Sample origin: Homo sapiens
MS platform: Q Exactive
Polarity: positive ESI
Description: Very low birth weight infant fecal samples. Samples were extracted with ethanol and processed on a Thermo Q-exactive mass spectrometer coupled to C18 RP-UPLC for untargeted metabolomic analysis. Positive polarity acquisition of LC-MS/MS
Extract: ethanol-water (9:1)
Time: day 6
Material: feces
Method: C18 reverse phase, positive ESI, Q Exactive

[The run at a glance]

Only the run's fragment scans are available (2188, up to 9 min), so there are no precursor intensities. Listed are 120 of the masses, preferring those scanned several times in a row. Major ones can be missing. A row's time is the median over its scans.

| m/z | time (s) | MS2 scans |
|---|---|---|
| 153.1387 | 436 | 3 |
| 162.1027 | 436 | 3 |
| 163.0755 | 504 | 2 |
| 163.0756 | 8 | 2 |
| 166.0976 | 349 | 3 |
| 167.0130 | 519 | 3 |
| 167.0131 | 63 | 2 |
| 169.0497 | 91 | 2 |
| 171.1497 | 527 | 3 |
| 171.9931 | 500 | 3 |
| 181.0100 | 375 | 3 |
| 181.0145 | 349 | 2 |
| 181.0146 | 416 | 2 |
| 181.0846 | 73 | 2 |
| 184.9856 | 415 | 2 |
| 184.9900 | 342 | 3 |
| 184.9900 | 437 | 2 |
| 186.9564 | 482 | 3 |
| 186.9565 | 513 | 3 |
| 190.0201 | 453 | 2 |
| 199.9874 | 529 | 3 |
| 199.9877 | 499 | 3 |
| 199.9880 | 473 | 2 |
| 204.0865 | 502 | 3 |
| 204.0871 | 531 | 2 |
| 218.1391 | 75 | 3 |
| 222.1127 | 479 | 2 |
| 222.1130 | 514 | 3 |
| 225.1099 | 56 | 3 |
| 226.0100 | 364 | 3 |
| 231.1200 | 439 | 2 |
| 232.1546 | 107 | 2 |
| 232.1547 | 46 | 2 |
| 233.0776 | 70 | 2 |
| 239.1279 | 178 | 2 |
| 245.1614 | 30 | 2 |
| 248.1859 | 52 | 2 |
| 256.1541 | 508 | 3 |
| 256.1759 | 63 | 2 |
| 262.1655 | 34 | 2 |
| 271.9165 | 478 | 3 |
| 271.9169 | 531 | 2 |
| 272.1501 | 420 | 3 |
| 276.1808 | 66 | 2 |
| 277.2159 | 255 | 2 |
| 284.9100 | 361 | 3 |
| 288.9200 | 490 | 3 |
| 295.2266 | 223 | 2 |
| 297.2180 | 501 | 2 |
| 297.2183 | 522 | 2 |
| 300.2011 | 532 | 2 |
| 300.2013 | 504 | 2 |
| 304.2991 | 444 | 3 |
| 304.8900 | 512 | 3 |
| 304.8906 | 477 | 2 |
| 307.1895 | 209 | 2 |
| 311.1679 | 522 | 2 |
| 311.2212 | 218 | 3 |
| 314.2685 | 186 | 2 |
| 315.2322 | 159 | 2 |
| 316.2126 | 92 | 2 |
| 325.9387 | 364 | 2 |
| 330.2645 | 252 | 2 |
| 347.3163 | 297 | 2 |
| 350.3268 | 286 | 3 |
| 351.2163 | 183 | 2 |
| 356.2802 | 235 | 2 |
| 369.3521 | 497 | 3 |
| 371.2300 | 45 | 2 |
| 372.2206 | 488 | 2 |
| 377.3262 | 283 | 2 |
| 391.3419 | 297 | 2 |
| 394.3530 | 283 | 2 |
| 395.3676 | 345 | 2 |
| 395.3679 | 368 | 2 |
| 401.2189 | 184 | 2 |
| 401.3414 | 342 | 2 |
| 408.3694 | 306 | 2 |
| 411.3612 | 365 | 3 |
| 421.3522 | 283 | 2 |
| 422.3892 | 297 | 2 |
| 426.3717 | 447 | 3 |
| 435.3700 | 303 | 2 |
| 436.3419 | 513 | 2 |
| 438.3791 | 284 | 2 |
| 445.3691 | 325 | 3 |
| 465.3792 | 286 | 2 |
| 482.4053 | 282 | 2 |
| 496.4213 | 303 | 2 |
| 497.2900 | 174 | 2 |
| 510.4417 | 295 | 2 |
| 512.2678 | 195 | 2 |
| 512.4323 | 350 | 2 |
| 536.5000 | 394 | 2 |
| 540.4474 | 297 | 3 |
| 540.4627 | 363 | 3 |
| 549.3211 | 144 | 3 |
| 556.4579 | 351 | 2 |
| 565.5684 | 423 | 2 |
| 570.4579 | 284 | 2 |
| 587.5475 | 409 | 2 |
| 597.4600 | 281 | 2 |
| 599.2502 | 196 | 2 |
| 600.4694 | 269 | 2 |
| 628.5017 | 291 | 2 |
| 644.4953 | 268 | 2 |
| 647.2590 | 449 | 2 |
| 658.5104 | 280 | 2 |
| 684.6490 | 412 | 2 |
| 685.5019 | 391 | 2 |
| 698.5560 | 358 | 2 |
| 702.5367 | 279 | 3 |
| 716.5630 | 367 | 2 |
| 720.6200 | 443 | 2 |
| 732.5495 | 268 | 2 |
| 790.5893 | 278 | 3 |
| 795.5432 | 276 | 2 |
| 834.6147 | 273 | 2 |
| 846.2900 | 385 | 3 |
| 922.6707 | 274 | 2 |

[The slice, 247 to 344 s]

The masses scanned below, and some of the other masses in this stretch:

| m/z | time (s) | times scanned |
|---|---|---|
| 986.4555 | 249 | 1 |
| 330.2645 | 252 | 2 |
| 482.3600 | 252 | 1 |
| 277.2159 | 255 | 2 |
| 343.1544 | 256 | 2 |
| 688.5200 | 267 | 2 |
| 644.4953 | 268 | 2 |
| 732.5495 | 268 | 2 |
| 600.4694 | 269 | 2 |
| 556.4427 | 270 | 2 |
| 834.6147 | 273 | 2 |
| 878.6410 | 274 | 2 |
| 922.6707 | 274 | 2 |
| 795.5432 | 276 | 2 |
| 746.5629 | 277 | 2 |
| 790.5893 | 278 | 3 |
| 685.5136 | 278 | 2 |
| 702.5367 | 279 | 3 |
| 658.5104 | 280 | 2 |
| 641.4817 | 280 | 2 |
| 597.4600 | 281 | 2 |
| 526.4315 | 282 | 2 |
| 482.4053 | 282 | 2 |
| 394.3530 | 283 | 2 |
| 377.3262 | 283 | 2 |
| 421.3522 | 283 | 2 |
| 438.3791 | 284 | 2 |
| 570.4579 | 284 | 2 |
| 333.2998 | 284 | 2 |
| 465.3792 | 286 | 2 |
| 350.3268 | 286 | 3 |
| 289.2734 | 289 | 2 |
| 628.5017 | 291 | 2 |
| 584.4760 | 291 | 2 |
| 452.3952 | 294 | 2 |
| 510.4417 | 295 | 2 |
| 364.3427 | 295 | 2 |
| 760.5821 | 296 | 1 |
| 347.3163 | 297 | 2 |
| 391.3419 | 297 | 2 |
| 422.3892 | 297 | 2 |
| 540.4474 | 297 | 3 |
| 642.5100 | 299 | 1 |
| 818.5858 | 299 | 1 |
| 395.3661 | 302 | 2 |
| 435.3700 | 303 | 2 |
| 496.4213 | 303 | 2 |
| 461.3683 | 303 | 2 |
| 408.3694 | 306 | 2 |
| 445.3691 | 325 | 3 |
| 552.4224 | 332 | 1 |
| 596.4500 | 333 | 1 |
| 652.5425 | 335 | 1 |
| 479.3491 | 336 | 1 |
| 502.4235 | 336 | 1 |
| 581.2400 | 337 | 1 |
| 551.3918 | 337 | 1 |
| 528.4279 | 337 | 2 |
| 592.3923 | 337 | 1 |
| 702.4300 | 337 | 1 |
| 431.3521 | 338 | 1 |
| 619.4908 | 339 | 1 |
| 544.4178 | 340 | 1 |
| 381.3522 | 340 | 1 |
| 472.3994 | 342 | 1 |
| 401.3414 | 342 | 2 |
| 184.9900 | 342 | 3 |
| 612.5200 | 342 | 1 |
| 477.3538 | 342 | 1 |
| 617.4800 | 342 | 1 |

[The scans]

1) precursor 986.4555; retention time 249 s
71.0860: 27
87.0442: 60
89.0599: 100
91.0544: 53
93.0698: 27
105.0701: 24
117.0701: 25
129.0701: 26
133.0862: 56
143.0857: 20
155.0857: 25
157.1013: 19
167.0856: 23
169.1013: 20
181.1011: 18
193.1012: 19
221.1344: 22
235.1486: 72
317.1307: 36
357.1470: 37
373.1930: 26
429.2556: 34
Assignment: Fragments with one fitting formula: 169.1013 C13H13+, 157.1013 C12H13+, 155.0857 C12H11+, 143.0857 C11H11+, 129.0701 C10H9+, 117.0701 C9H9+, 105.0701 C8H9+, 93.0698 C7H9+, 91.0544 C7H7+, 89.0599 C4H9O2+, 87.0442 C4H7O2+, 71.0860 C5H11+. Often a marker: 91.0544 (benzyl or tropylium), 89.0599 (polyethylene glycol unit); isomers are possible.

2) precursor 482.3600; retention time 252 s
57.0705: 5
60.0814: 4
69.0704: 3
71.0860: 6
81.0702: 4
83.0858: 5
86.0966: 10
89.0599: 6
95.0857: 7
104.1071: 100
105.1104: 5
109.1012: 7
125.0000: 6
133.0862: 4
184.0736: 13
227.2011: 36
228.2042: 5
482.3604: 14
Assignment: Ion C24H53NO6P+, likely [M+H]+ of C24H52NO6P; structure open. Confidence 0.84. Class: Glycerophospholipids.
Peak formulas, by exact mass: m/z 57.0705 C4H9+; m/z 60.0814 C3H10N+; m/z 71.0860 C5H11+; m/z 81.0702 C6H9+; m/z 83.0858 C6H11+; m/z 86.0966 C5H12N+; m/z 95.0857 C7H11+; m/z 104.1071 C5H14NO+; m/z 109.1012 C8H13+; m/z 125.0000 C2H6O4P+; m/z 184.0736 C5H15NO4P+; m/z 227.2011 C14H27O2+; m/z 482.3604 precursor

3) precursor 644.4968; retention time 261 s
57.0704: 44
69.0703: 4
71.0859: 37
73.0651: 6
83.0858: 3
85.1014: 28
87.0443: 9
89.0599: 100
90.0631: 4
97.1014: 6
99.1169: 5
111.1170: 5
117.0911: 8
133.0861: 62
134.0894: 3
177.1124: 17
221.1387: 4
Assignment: Tentatively CCCCCCCCCCCCOCCOCCOCCOCCOCCOCCOCCOCCOCCOCCO or a related isomer (C32H66O11, [M+NH4]+). Confidence 0.54. Class: Organooxygen compounds.
Peak formulas, by exact mass: m/z 57.0704 C4H9+; m/z 69.0703 C5H9+; m/z 71.0859 C5H11+; m/z 73.0651 C4H9O+; m/z 85.1014 C6H13+; m/z 87.0443 C4H7O2+; m/z 89.0599 C4H9O2+; m/z 97.1014 C7H13+; m/z 99.1169 C7H15+; m/z 111.1170 C8H15+; m/z 117.0911 C6H13O2+; m/z 133.0861 C6H13O3+; m/z 177.1124 C8H17O4+; m/z 221.1387 C10H21O5+

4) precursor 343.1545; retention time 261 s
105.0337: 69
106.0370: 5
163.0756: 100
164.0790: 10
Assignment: [M+H]+ of C20H22O5; best candidate, uncertain: Di(propylene glycol) dibenzoate, CC(COCC(C)OC(=O)c1ccccc1)OC(=O)c1ccccc1. Confidence 0.61. Class: Benzene and substituted derivatives.
Peak formulas, by exact mass: m/z 105.0337 C7H5O+; m/z 163.0756 C10H11O2+
Ranked candidates for C20H22O5 [M+H]+: Di(propylene glycol) dibenzoate, CC(COCC(C)OC(=O)c1ccccc1)OC(=O)c1ccccc1, p=0.61; 2-(2-benzoyloxypropoxy)propyl benzoate, CC(COC(=O)c1ccccc1)OCC(C)OC(=O)c1ccccc1, p=0.11; 3-(3-benzoyloxypropoxy)propyl benzoate, O=C(OCCCOCCCOC(=O)c1ccccc1)c1ccccc1, p=0.10; 2-(1-benzoyloxypropan-2-yloxy)propyl benzoate, CC(COC(=O)c1ccccc1)OC(C)COC(=O)c1ccccc1, p=0.09; none of these, p=0.09

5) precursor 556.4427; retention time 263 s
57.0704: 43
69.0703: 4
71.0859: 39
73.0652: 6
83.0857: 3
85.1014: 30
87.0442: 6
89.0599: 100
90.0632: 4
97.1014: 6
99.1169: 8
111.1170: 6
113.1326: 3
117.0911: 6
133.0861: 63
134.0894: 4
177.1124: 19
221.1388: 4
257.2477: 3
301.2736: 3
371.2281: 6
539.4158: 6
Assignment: Likely Octaethylene glycol monododecyl ether, CCCCCCCCCCCCOCCOCCOCCOCCOCCOCCOCCOCCO or a close isomer (C28H58O9, [M+NH4]+). Confidence 0.74. Class: Organooxygen compounds.
Peak formulas, by exact mass: m/z 57.0704 C4H9+; m/z 69.0703 C5H9+; m/z 71.0859 C5H11+; m/z 73.0652 C4H9O+; m/z 85.1014 C6H13+; m/z 87.0442 C4H7O2+; m/z 89.0599 C4H9O2+; m/z 97.1014 C7H13+; m/z 99.1169 C7H15+; m/z 111.1170 C8H15+; m/z 117.0911 C6H13O2+; m/z 133.0861 C6H13O3+; m/z 177.1124 C8H17O4+; m/z 371.2281 C16H35O9+; m/z 539.4158 C28H59O9+ (NH3 lost)

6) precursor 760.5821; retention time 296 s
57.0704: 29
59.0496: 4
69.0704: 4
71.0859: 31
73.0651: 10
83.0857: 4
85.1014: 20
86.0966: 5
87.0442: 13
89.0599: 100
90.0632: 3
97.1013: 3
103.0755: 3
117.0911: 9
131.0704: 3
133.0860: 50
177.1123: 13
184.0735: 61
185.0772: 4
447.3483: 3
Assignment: [M+H]+ of PC 34:1, C42H82NO8P (rule-based lipid annotation).
Peak formulas, by exact mass: m/z 57.0704 C4H9+; m/z 71.0859 C5H11+; m/z 73.0651 C4H9O+; m/z 83.0857 C6H11+; m/z 85.1014 C6H13+; m/z 86.0966 C5H12N+; m/z 87.0442 C4H7O2+; m/z 117.0911 C6H13O2+; m/z 184.0735 C5H15NO4P+

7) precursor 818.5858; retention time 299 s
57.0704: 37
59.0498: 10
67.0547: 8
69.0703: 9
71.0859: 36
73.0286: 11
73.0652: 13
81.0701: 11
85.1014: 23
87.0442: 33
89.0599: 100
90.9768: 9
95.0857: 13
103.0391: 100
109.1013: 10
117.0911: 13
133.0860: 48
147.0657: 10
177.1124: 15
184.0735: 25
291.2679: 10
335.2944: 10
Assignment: Fragments with one fitting formula: 109.1013 C8H13+, 103.0391 C4H7O3+, 95.0857 C7H11+, 89.0599 C4H9O2+, 87.0442 C4H7O2+, 85.1014 C6H13+, 81.0701 C6H9+, 73.0286 C3H5O2+, 71.0859 C5H11+, 69.0703 C5H9+, 67.0547 C5H7+, 59.0498 C3H7O+, 57.0704 C4H9+. Often a marker: 89.0599 (polyethylene glycol unit); isomers are possible.

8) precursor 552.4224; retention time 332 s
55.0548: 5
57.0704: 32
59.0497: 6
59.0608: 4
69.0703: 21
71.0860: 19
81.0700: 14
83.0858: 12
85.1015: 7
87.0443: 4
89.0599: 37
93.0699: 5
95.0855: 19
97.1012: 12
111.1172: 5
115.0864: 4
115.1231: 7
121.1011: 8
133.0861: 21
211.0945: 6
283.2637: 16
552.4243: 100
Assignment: Fragments with one fitting formula: 121.1011 C9H13+, 115.1231 C6H15N2+, 115.0864 C5H11N2O+, 111.1172 C8H15+, 97.1012 C7H13+, 95.0855 C7H11+, 93.0699 C7H9+, 89.0599 C4H9O2+, 87.0443 C4H7O2+, 85.1015 C6H13+, 83.0858 C6H11+, 81.0700 C6H9+, 71.0860 C5H11+, 69.0703 C5H9+, 59.0608 C2H7N2+, 59.0497 C3H7O+, 57.0704 C4H9+, 55.0548 C4H7+. Often a marker: 89.0599 (polyethylene glycol unit); isomers are possible.

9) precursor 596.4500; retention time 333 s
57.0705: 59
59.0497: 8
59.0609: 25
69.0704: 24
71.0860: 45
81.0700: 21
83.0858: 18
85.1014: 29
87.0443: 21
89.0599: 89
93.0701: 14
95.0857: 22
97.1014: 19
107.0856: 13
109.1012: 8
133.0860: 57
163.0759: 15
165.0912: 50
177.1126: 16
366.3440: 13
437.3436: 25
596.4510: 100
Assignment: Fragments with one fitting formula: 109.1012 C8H13+, 107.0856 C8H11+, 97.1014 C7H13+, 95.0857 C7H11+, 93.0701 C7H9+, 89.0599 C4H9O2+, 87.0443 C4H7O2+, 85.1014 C6H13+, 83.0858 C6H11+, 81.0700 C6H9+, 71.0860 C5H11+, 69.0704 C5H9+, 59.0609 C2H7N2+, 59.0497 C3H7O+, 57.0705 C4H9+. Often a marker: 89.0599 (polyethylene glycol unit); isomers are possible.

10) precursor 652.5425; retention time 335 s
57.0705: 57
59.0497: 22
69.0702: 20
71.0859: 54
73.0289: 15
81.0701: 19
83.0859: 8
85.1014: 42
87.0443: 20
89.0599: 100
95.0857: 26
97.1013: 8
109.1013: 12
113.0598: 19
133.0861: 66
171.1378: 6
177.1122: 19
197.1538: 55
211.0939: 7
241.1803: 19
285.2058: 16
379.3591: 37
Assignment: Fragments with one fitting formula: 109.1013 C8H13+, 97.1013 C7H13+, 95.0857 C7H11+, 89.0599 C4H9O2+, 87.0443 C4H7O2+, 85.1014 C6H13+, 83.0859 C6H11+, 81.0701 C6H9+, 73.0289 C3H5O2+, 71.0859 C5H11+, 69.0702 C5H9+, 59.0497 C3H7O+, 57.0705 C4H9+. Often a marker: 89.0599 (polyethylene glycol unit); isomers are possible.

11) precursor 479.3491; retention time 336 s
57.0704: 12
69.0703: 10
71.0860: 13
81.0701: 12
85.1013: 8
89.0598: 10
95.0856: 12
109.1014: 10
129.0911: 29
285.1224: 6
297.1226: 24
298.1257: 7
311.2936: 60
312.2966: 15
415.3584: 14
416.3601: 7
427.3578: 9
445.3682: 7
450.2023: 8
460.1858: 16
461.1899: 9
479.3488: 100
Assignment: Ion C30H48NaO3+, likely [M+Na]+ of C30H48O3; structure open. This scan alone may not settle the call. Confidence 0.87.
Peak formulas, by exact mass: m/z 57.0704 C4H9+; m/z 69.0703 C5H9+; m/z 71.0860 C5H11+; m/z 81.0701 C6H9+; m/z 85.1013 C6H13+; m/z 95.0856 C7H11+; m/z 109.1014 C8H13+; m/z 129.0911 C7H13O2+; m/z 311.2936 C20H39O2+; m/z 415.3584 C28H47O2+ (C2HNaO lost); m/z 479.3488 precursor
Ranked candidates for C30H48O3 [M+Na]+: Testosterone undecanoate, CCCCCCCCCCC(=O)OC1CCC2C3CCC4=CC(=O)CCC4(C)C3CCC12C, p=0.34; Nandrolone laurate, CCCCCCCCCCCC(=O)OC1CCC2C3CCC4=CC(=O)CCC4C3CCC12C, p=0.18; CC(=CCC(=O)C1=C(C)C(=O)C(C)=C(C)C1=O)CCCC(C)CCCC(C)CCCC(C)C, p=0.06; CC(C)CCCC(C)C1CCC2C3CCC4CC5(CCC4(C)C3CCC12C)CC(=O)OC5=O, p=0.03; none of these, p=0.39

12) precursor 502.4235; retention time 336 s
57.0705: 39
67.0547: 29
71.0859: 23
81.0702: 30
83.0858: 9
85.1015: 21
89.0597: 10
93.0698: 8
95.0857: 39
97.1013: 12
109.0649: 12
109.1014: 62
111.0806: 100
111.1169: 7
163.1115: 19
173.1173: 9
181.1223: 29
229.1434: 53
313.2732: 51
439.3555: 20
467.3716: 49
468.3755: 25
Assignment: Fragments with one fitting formula: 111.1169 C8H15+, 109.1014 C8H13+, 97.1013 C7H13+, 95.0857 C7H11+, 93.0698 C7H9+, 89.0597 C4H9O2+, 85.1015 C6H13+, 83.0858 C6H11+, 81.0702 C6H9+, 71.0859 C5H11+, 67.0547 C5H7+, 57.0705 C4H9+.

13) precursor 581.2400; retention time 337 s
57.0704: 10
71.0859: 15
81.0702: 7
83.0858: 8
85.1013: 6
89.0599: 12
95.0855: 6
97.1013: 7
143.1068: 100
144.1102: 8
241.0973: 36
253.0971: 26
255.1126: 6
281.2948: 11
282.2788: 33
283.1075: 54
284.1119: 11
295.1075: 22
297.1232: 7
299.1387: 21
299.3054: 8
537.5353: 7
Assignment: Fragments with one fitting formula: 97.1013 C7H13+, 95.0855 C7H11+, 89.0599 C4H9O2+, 85.1013 C6H13+, 83.0858 C6H11+, 81.0702 C6H9+, 71.0859 C5H11+, 57.0704 C4H9+.

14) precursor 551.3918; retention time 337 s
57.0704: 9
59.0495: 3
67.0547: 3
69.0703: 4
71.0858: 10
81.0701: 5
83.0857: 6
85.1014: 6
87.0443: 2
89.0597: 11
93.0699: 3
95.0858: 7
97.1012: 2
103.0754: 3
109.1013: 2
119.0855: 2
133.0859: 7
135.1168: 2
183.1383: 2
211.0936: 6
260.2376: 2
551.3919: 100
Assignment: Fragments with one fitting formula: 135.1168 C10H15+, 119.0855 C9H11+, 109.1013 C8H13+, 97.1012 C7H13+, 95.0858 C7H11+, 93.0699 C7H9+, 89.0597 C4H9O2+, 87.0443 C4H7O2+, 85.1014 C6H13+, 83.0857 C6H11+, 81.0701 C6H9+, 71.0858 C5H11+, 69.0703 C5H9+, 67.0547 C5H7+, 59.0495 C3H7O+, 57.0704 C4H9+. Often a marker: 89.0597 (polyethylene glycol unit); isomers are possible.

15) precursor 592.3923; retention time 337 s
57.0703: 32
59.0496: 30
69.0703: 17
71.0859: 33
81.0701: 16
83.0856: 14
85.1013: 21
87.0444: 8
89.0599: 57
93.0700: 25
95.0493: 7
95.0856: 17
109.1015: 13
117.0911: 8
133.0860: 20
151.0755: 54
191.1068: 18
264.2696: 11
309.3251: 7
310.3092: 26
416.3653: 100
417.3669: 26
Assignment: Fragments with one fitting formula: 109.1015 C8H13+, 95.0856 C7H11+, 93.0700 C7H9+, 89.0599 C4H9O2+, 87.0444 C4H7O2+, 85.1013 C6H13+, 83.0856 C6H11+, 81.0701 C6H9+, 71.0859 C5H11+, 69.0703 C5H9+, 59.0496 C3H7O+, 57.0703 C4H9+. Often a marker: 89.0599 (polyethylene glycol unit); isomers are possible.

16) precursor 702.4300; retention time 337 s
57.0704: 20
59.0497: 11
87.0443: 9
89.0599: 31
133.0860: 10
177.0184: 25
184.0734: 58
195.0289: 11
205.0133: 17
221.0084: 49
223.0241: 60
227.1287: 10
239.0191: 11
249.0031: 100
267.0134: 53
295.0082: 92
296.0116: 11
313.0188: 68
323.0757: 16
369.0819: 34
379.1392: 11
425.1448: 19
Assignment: Fragments with one fitting formula: 89.0599 C4H9O2+, 87.0443 C4H7O2+, 59.0497 C3H7O+, 57.0704 C4H9+. Often a marker: 89.0599 (polyethylene glycol unit); isomers are possible.

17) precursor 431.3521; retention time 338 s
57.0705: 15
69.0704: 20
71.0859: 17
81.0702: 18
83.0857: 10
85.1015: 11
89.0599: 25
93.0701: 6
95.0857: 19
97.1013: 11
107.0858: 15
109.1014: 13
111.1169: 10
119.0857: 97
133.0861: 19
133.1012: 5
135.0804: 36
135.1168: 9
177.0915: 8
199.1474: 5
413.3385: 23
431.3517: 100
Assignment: Ion C28H47O3+, likely [M+H]+ of C28H46O3; structure open. Confidence 0.78.
Peak formulas, by exact mass: m/z 57.0705 C4H9+; m/z 69.0704 C5H9+; m/z 71.0859 C5H11+; m/z 81.0702 C6H9+; m/z 83.0857 C6H11+; m/z 85.1015 C6H13+; m/z 93.0701 C7H9+; m/z 95.0857 C7H11+; m/z 97.1013 C7H13+; m/z 107.0858 C8H11+; m/z 109.1014 C8H13+; m/z 111.1169 C8H15+; m/z 119.0857 C9H11+; m/z 133.1012 C10H13+; m/z 135.0804 C9H11O+; m/z 135.1168 C10H15+; m/z 177.0915 C11H13O2+; m/z 199.1474 C15H19+; m/z 431.3517 precursor

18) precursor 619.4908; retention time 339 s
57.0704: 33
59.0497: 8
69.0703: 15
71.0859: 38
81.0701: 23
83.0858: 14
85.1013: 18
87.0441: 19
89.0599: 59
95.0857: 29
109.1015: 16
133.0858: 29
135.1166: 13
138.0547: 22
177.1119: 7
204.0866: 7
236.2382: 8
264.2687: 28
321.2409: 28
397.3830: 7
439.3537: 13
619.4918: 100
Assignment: Ion C36H68NaO6+, likely [M+Na]+ of C36H68O6; structure open. Confidence 0.89.
Peak formulas, by exact mass: m/z 57.0704 C4H9+; m/z 59.0497 C3H7O+; m/z 69.0703 C5H9+; m/z 71.0859 C5H11+; m/z 81.0701 C6H9+; m/z 83.0858 C6H11+; m/z 85.1013 C6H13+; m/z 87.0441 C4H7O2+; m/z 95.0857 C7H11+; m/z 109.1015 C8H13+; m/z 135.1166 C10H15+; m/z 619.4918 precursor

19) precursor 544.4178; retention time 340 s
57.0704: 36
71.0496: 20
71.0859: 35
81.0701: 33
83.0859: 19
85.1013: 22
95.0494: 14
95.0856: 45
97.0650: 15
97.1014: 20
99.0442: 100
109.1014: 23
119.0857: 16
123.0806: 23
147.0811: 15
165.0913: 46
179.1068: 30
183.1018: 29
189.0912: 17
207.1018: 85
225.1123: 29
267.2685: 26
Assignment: Ion C30H58NO7+, likely [M+NH4]+ of C30H54O7; structure open. Confidence 0.85.
Peak formulas, by exact mass: m/z 57.0704 C4H9+; m/z 71.0496 C4H7O+; m/z 71.0859 C5H11+; m/z 81.0701 C6H9+; m/z 83.0859 C6H11+; m/z 85.1013 C6H13+; m/z 95.0494 C6H7O+; m/z 95.0856 C7H11+; m/z 97.0650 C6H9O+; m/z 97.1014 C7H13+; m/z 99.0442 C5H7O2+; m/z 109.1014 C8H13+; m/z 119.0857 C9H11+; m/z 123.0806 C8H11O+; m/z 147.0811 C10H11O+; m/z 165.0913 C10H13O2+; m/z 179.1068 C11H15O2+; m/z 183.1018 C10H15O3+; m/z 189.0912 C12H13O2+; m/z 207.1018 C12H15O3+; m/z 225.1123 C12H17O4+; m/z 267.2685 C18H35O+

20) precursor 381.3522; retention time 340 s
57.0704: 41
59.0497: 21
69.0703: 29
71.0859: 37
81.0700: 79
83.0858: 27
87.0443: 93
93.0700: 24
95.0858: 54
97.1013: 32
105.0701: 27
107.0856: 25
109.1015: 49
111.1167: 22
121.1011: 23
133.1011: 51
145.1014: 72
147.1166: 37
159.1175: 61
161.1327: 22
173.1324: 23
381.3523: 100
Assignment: Fragments with one fitting formula: 173.1324 C13H17+, 161.1327 C12H17+, 159.1175 C12H15+, 147.1166 C11H15+, 145.1014 C11H13+, 133.1011 C10H13+, 121.1011 C9H13+, 111.1167 C8H15+, 109.1015 C8H13+, 107.0856 C8H11+, 105.0701 C8H9+, 97.1013 C7H13+, 95.0858 C7H11+, 93.0700 C7H9+, 87.0443 C4H7O2+, 83.0858 C6H11+, 81.0700 C6H9+, 71.0859 C5H11+, 69.0703 C5H9+, 59.0497 C3H7O+, 57.0704 C4H9+.

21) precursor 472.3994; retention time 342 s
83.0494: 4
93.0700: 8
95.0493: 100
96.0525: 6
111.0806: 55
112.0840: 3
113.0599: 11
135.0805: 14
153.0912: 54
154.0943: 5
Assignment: Ion C27H54NO5+, likely [M+NH4]+ of C27H50O5; structure open. This scan alone may not settle the call. Confidence 0.72.
Peak formulas, by exact mass: m/z 93.0700 C7H9+; m/z 95.0493 C6H7O+; m/z 111.0806 C7H11O+; m/z 113.0599 C6H9O2+; m/z 135.0805 C9H11O+; m/z 153.0912 C9H13O2+

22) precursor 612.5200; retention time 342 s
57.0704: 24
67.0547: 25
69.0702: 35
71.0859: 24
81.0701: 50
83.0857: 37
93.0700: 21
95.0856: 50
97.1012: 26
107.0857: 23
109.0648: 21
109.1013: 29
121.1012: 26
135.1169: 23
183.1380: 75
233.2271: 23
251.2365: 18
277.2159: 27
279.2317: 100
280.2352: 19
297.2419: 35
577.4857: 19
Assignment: Best ion formula, uncertain: C36H70NO6+. Confidence 0.56.
Peak formulas, by exact mass: m/z 57.0704 C4H9+; m/z 67.0547 C5H7+; m/z 69.0702 C5H9+; m/z 71.0859 C5H11+; m/z 81.0701 C6H9+; m/z 83.0857 C6H11+; m/z 93.0700 C7H9+; m/z 95.0856 C7H11+; m/z 97.1012 C7H13+; m/z 107.0857 C8H11+; m/z 109.0648 C7H9O+; m/z 109.1013 C8H13+; m/z 121.1012 C9H13+; m/z 135.1169 C10H15+; m/z 183.1380 C11H19O2+; m/z 233.2271 C17H29+; m/z 251.2365 C17H31O+; m/z 277.2159 C18H29O2+; m/z 279.2317 C18H31O2+; m/z 297.2419 C18H33O3+; m/z 577.4857 C36H65O5+ (H2O + NH3 lost)

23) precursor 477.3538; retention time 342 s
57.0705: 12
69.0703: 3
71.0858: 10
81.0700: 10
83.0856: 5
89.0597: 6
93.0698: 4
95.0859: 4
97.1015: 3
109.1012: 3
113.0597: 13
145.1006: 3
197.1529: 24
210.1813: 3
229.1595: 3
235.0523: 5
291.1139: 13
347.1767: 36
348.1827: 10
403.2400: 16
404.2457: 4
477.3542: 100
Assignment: Comes out with scan 21, and together they fit one molecule, C27H50O5, as [M+NH4]+ there and [M+Na]+ here. The ion is then C27H50NaO5+.
Peak formulas, by exact mass: m/z 57.0705 C4H9+; m/z 69.0703 C5H9+; m/z 71.0858 C5H11+; m/z 81.0700 C6H9+; m/z 83.0856 C6H11+; m/z 93.0698 C7H9+; m/z 95.0859 C7H11+; m/z 97.1015 C7H13+; m/z 109.1012 C8H13+; m/z 113.0597 C6H9O2+; m/z 145.1006 C11H13+; m/z 197.1529 C12H21O2+; m/z 229.1595 C16H21O+; m/z 477.3542 precursor

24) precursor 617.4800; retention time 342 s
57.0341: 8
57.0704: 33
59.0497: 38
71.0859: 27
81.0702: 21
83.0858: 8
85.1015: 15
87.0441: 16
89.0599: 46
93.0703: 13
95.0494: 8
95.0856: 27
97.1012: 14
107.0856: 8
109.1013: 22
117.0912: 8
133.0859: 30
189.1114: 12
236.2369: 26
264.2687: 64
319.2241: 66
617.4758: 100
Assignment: Best ion formula, uncertain: C36H66NaO6+.
Peak formulas, by exact mass: m/z 57.0341 C3H5O+; m/z 57.0704 C4H9+; m/z 59.0497 C3H7O+; m/z 71.0859 C5H11+; m/z 81.0702 C6H9+; m/z 83.0858 C6H11+; m/z 85.1015 C6H13+; m/z 87.0441 C4H7O2+; m/z 93.0703 C7H9+; m/z 95.0494 C6H7O+; m/z 95.0856 C7H11+; m/z 97.1012 C7H13+; m/z 107.0856 C8H11+; m/z 109.1013 C8H13+; m/z 117.0912 C6H13O2+; m/z 189.1114 C9H17O4+; m/z 319.2241 C18H32NaO3+; m/z 617.4758 precursor

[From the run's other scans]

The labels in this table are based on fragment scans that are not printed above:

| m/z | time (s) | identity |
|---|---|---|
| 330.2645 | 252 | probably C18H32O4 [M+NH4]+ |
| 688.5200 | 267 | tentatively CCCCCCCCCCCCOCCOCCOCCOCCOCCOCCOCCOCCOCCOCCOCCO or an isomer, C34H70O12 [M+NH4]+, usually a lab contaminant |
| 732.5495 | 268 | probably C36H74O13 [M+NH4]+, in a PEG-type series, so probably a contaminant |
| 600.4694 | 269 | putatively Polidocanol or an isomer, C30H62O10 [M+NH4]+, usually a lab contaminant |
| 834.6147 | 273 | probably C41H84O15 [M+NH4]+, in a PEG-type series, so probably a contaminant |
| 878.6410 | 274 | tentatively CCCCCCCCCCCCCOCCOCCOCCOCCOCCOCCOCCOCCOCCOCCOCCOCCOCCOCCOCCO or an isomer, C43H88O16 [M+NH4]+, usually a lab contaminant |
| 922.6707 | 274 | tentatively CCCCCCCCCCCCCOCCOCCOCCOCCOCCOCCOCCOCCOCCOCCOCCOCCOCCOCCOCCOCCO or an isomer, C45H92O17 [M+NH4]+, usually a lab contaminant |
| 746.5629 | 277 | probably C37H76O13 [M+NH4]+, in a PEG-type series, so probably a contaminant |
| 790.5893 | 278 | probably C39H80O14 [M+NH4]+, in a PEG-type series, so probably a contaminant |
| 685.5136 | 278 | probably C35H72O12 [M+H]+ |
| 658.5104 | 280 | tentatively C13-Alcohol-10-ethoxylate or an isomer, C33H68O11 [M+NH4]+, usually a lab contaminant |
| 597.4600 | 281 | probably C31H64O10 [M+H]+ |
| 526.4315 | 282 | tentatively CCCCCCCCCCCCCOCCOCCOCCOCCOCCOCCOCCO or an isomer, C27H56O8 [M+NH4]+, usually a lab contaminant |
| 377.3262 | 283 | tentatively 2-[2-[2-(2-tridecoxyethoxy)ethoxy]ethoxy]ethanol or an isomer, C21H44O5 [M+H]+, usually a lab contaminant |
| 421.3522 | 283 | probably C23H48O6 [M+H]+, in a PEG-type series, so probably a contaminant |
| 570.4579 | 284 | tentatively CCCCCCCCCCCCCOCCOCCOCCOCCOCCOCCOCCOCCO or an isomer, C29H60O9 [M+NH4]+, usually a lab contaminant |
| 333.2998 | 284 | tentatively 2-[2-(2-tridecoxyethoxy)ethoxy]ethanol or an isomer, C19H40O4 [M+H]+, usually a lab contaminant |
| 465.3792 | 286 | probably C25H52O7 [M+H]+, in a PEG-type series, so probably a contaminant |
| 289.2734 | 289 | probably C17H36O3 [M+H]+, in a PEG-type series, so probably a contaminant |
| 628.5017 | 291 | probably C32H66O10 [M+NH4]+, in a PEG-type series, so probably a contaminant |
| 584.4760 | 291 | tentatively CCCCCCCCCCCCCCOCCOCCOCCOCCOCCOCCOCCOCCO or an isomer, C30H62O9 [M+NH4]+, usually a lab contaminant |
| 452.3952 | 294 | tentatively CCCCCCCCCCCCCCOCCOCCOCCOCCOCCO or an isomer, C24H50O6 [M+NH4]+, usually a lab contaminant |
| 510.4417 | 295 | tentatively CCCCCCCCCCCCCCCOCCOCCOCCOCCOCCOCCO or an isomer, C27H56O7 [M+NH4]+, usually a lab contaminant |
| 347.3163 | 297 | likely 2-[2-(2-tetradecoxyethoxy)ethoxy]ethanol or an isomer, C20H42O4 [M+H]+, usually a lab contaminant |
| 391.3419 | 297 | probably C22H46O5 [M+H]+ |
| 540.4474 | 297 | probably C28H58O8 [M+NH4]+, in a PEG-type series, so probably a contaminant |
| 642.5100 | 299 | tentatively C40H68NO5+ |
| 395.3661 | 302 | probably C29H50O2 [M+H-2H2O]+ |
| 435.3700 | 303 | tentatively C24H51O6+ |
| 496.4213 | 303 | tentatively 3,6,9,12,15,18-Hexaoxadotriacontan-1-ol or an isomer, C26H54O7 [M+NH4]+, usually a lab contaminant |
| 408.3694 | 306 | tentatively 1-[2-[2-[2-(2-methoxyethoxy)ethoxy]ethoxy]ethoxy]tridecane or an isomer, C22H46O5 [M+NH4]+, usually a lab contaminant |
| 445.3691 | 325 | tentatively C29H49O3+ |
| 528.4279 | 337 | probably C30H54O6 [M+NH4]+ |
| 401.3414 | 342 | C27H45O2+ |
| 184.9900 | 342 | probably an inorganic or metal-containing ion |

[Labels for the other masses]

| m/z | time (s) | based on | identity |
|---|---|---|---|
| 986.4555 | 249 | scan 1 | unassigned |
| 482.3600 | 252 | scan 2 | probably C24H52NO6P [M+H]+ |
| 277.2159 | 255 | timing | probably [M+H-2H2O]+ of the molecule that gives 330.2645 (C18H32O4) |
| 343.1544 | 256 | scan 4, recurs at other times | tentatively Di(propylene glycol) dibenzoate, C20H22O5 [M+H]+, usually a lab contaminant (perhaps background, or a peak's tail) |
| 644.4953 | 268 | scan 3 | tentatively CCCCCCCCCCCCOCCOCCOCCOCCOCCOCCOCCOCCOCCOCCO or an isomer, C32H66O11 [M+NH4]+, usually a lab contaminant |
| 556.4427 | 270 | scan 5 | likely Octaethylene glycol monododecyl ether or an isomer, C28H58O9 [M+NH4]+, usually a lab contaminant |
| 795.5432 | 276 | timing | probably [M+Na]+ of the molecule that gives 790.5893 (C39H80O14), in a PEG-type series, so probably a contaminant |
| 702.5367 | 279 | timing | probably [M+NH4]+ of the molecule that gives 685.5136 (C35H72O12) |
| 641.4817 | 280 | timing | probably [M+H]+ of the molecule that gives 658.5104 (tentatively C13-Alcohol-10-ethoxylate or an isomer), usually a lab contaminant |
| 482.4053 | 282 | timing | probably [M+NH4]+ of the molecule that gives 465.3792 (C25H52O7), in a PEG-type series, so probably a contaminant |
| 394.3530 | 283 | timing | probably [M+NH4]+ of the molecule that gives 377.3262 (C21H44O5), usually a lab contaminant |
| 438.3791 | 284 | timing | probably [M+NH4]+ of the molecule that gives 421.3522 (C23H48O6), in a PEG-type series, so probably a contaminant |
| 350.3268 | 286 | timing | probably [M+NH4]+ of the molecule that gives 333.2998 (tentatively 2-[2-(2-tridecoxyethoxy)ethoxy]ethanol or an isomer), usually a lab contaminant |
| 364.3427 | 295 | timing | probably [M+NH4]+ of the molecule that gives 347.3163 (likely 2-[2-(2-tetradecoxyethoxy)ethoxy]ethanol or an isomer), usually a lab contaminant |
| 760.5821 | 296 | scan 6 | PC 34:1, C42H82NO8P [M+H]+ |
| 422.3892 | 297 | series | likely a PEG-type polymer or detergent, one of a series with steps of C2H4O |
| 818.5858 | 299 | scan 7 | unassigned |
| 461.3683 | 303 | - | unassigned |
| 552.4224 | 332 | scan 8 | unassigned |
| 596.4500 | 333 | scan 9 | unassigned |
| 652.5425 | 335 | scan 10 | unassigned |
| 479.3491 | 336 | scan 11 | probably C30H48O3 [M+Na]+ |
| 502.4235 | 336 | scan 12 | unassigned |
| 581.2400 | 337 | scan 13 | unassigned |
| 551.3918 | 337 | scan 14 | unassigned |
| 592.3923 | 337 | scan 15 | unassigned |
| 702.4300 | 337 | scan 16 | unassigned |
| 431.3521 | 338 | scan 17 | probably C28H46O3 [M+H]+ |
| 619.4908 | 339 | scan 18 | probably C36H68O6 [M+Na]+ |
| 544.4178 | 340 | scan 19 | probably C30H54O7 [M+NH4]+ |
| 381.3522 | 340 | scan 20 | unassigned |
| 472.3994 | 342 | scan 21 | probably C27H50O5 [M+NH4]+ |
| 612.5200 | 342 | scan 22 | tentatively C36H70NO6+ |
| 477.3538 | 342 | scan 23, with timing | probably [M+Na]+ of the molecule that gives 472.3994 (C27H50O5) |
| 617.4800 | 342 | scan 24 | tentatively C36H66NaO6+ |

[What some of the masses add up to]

- At 252 s, 2 masses probably come from one molecule, C18H32O4: 330.2645 [M+NH4]+ and 277.2159 [M+H-2H2O]+.
- At 278 s, 2 masses probably come from one molecule, C39H80O14, in a PEG-type series, so probably a contaminant: 790.5893 [M+NH4]+ and 795.5432 [M+Na]+.
- At 278 s, 2 masses probably come from one molecule, C35H72O12: 685.5136 [M+H]+ and 702.5367 [M+NH4]+.
- At 280 s, 2 masses probably come from one molecule, tentatively C13-Alcohol-10-ethoxylate or an isomer (C33H68O11), usually a lab contaminant: 658.5104 [M+NH4]+ and 641.4817 [M+H]+.
- At 283 s, 2 masses probably come from one molecule, tentatively 2-[2-[2-(2-tridecoxyethoxy)ethoxy]ethoxy]ethanol or an isomer (C21H44O5), usually a lab contaminant: 377.3262 [M+H]+ and 394.3530 [M+NH4]+.
- At 283 s, 2 masses probably come from one molecule, C23H48O6, in a PEG-type series, so probably a contaminant: 421.3522 [M+H]+ and 438.3791 [M+NH4]+.
- At 284 s, 2 masses probably come from one molecule, tentatively 2-[2-(2-tridecoxyethoxy)ethoxy]ethanol or an isomer (C19H40O4), usually a lab contaminant: 333.2998 [M+H]+ and 350.3268 [M+NH4]+.
- At 286 s, 2 masses probably come from one molecule, C25H52O7, in a PEG-type series, so probably a contaminant: 465.3792 [M+H]+ and 482.4053 [M+NH4]+.
- At 297 s, 2 masses probably come from one molecule, likely 2-[2-(2-tetradecoxyethoxy)ethoxy]ethanol or an isomer (C20H42O4), usually a lab contaminant: 347.3163 [M+H]+ and 364.3427 [M+NH4]+.
- At 342 s, 2 masses probably come from one molecule, C27H50O5: 472.3994 [M+NH4]+ and 477.3538 [M+Na]+.